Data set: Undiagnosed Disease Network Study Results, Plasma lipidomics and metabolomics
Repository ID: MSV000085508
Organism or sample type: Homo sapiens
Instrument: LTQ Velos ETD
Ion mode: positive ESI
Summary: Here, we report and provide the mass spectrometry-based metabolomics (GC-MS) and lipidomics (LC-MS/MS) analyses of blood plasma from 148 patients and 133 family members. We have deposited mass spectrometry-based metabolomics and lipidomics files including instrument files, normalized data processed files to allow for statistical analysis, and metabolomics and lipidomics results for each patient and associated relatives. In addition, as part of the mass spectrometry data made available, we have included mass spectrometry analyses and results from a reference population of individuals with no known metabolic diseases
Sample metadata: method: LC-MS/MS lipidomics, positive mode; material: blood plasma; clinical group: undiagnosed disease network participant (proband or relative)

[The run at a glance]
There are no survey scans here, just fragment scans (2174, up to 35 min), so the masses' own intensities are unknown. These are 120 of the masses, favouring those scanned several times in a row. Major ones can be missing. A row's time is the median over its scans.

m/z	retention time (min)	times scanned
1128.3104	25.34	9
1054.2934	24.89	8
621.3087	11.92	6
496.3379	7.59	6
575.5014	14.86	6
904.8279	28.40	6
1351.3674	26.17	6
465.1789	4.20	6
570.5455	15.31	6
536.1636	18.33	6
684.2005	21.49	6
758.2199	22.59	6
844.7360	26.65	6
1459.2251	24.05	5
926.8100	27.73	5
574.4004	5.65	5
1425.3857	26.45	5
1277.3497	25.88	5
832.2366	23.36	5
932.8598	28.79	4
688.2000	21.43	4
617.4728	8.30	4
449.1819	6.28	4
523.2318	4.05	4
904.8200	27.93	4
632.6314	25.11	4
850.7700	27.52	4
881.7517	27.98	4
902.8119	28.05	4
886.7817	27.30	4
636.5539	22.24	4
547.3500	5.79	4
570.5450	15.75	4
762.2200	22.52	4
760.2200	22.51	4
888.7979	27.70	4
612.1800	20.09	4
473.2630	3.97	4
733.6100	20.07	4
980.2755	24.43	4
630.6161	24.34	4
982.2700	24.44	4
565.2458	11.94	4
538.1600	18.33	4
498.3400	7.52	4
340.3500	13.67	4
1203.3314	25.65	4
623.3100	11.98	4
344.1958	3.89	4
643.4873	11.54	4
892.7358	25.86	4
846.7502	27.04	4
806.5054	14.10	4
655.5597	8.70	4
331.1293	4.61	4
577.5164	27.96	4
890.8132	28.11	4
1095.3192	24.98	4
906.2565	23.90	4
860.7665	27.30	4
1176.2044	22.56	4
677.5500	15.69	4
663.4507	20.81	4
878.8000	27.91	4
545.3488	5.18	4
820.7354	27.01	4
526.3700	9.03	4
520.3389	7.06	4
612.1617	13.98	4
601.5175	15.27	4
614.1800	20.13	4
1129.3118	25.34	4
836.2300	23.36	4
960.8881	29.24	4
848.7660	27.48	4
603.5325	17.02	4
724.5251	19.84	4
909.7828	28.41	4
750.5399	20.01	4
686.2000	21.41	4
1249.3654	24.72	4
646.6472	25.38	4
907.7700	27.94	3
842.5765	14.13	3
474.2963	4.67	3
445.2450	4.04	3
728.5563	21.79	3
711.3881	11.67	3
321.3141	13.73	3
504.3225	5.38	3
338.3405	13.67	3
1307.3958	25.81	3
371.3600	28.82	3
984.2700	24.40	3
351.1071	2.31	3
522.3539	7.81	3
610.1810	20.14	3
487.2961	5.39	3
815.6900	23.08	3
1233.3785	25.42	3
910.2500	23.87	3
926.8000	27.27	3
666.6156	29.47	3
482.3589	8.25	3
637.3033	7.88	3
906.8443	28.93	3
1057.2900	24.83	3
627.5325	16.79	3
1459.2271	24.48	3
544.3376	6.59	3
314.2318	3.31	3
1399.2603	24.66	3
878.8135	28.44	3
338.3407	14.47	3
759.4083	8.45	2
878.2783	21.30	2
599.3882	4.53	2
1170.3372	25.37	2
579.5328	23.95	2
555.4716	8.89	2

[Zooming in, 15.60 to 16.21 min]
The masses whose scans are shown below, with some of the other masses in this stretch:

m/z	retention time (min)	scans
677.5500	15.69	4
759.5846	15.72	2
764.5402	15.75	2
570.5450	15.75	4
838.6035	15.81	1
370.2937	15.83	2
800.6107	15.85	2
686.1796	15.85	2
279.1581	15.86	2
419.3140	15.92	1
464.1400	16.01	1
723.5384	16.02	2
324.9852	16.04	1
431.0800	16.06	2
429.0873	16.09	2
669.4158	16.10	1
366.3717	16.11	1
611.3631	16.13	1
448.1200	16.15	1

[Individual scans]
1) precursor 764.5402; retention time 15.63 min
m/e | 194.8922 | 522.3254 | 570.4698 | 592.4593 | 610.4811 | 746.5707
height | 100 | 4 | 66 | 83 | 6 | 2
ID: Tentative composition C40H79NO10P+. A better scan would help confirm this.

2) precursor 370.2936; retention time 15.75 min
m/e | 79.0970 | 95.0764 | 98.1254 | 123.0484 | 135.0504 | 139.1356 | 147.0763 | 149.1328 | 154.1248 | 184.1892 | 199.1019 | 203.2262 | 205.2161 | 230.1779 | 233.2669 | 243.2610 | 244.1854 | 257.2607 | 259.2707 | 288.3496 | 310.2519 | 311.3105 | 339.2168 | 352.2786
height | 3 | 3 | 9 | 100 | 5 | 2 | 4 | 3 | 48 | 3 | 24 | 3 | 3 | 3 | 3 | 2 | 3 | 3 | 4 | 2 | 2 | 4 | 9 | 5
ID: Tentative composition C21H40NO4+. Some main peaks are unassigned, so the spectrum may be mixed.

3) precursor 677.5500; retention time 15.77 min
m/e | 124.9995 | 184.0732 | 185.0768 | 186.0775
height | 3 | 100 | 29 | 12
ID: Likely inorganic or metal-containing ion. A better scan would help confirm this. Confidence 0.77.

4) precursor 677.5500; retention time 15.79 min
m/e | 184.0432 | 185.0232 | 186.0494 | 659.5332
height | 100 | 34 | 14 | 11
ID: Likely inorganic or metal-containing ion. A better scan would help confirm this. Confidence 0.73.

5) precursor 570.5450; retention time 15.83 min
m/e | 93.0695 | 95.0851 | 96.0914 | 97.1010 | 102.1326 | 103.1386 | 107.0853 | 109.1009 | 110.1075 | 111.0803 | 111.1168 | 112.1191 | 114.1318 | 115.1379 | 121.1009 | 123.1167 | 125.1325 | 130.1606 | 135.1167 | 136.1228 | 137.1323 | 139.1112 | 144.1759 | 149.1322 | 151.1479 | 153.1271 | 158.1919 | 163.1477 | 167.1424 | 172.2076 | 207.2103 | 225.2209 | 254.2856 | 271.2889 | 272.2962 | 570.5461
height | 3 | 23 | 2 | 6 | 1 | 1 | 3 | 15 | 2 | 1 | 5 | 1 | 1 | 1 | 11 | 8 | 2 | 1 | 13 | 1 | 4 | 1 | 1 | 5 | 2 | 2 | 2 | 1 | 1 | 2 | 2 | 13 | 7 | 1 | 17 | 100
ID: By mass alone: 135.1167 C10H15+, 123.1167 C9H15+, 121.1009 C9H13+, 109.1009 C8H13+, 95.0851 C7H11+. No formula scored well. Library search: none.

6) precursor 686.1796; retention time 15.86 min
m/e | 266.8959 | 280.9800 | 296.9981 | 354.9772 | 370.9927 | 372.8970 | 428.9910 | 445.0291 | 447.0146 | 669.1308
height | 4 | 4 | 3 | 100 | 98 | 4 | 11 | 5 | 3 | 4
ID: Likely siloxane background ion. A better scan would help confirm this. Confidence 0.93.

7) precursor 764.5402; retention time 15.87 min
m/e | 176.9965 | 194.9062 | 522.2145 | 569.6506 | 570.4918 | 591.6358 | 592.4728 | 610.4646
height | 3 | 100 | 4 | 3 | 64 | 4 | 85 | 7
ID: Tentative composition C40H79NO10P+. A better scan would help confirm this.

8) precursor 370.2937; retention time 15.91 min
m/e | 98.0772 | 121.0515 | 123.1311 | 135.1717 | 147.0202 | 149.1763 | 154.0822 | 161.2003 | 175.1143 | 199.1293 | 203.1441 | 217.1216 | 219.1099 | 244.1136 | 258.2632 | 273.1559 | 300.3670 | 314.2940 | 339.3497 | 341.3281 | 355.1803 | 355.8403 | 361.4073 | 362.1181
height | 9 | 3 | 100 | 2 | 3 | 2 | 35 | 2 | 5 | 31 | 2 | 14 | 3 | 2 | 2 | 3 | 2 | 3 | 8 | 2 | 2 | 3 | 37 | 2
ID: Tentative composition C21H40NO4+. A better scan would help confirm this. Some main peaks are unassigned, so the spectrum may be mixed.

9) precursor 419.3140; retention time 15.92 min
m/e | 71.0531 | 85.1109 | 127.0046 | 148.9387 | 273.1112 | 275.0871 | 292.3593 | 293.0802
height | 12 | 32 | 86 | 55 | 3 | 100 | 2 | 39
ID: Composition C26H43O4+; not identified further. A better scan would help confirm this. Some main peaks are unassigned, so the spectrum may be mixed.

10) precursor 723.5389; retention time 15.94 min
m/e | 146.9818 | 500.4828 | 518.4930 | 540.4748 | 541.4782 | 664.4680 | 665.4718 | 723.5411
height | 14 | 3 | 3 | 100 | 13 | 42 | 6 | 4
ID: Neutral losses: C3H9N to 664.4680. Tentatively the lipid SM 34:2;O2 (C39H77N2O6P, [M+Na]+). Confidence 0.54.

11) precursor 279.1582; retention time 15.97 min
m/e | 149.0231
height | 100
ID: Likely formula C16H22O4 ([M+H]+, ion C16H23O4+). Confidence 0.77. Likely class: Benzene and substituted derivatives.
Ranked candidates for C16H22O4 [M+H]+:
Dibutyl phthalate, CCCCOC(=O)c1ccccc1C(=O)OCCCC, p=0.27
Diisobutyl phthalate, CC(C)COC(=O)c1ccccc1C(=O)OCC(C)C, p=0.07
Octyl hydrogen phthalate, CCCCCCCCOC(=O)c1ccccc1C(=O)O, p=0.06
none of these, p=0.60

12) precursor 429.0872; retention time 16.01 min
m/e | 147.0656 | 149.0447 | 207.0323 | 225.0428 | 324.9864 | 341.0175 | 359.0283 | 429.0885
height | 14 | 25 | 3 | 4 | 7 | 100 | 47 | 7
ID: Likely siloxane background ion. Confidence 0.95.

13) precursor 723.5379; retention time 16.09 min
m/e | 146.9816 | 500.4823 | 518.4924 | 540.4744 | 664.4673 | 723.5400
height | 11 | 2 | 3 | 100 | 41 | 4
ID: Neutral losses: C3H9N to 664.4673. Tentatively the lipid SM 34:2;O2 (C39H77N2O6P, [M+Na]+). Confidence 0.55.

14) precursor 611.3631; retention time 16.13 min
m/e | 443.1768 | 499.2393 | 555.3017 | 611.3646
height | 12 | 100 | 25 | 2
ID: Neutral losses: C4H8 to 555.3017. Tentative composition C40H52O3P+. Confidence 0.66. Likely class: Benzene and substituted derivatives.
Ranked candidates for C40H51O3P [M+H]+:
CC(C)(C)c1ccc(OP(Oc2ccc(-c3ccccc3)cc2)Oc2ccc(C(C)(C)C)cc2C(C)(C)C)c(C(C)(C)C)c1 (in silico), p=0.10
none of these, p=0.90

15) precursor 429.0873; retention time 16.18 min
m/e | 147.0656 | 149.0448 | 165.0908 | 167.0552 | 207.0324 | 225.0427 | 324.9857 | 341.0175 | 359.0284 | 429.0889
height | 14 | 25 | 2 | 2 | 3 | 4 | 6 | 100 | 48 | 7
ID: Likely siloxane background ion. Confidence 0.95.

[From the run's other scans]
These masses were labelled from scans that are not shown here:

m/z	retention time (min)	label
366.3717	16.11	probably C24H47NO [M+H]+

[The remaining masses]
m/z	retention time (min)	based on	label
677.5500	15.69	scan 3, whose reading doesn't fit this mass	unknown
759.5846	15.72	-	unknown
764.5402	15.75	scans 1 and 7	tentatively C40H79NO10P+
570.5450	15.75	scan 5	unknown
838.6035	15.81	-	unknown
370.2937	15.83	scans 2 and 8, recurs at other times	tentatively C21H40NO4+ (the spectrum may be mixed) (perhaps background, or a peak's tail)
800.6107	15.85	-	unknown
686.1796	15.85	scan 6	probably a siloxane background ion
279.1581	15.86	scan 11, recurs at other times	probably C16H22O4 [M+H]+ (perhaps background, or a peak's tail)
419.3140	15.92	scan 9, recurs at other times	probably C26H43O4+ (the spectrum may be mixed) (perhaps background, or a peak's tail)
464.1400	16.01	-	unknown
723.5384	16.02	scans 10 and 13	tentatively SM 34:2;O2, C39H77N2O6P [M+Na]+
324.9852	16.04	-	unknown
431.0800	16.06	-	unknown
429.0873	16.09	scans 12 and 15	probably a siloxane background ion
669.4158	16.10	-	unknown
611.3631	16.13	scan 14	tentatively C40H52O3P+
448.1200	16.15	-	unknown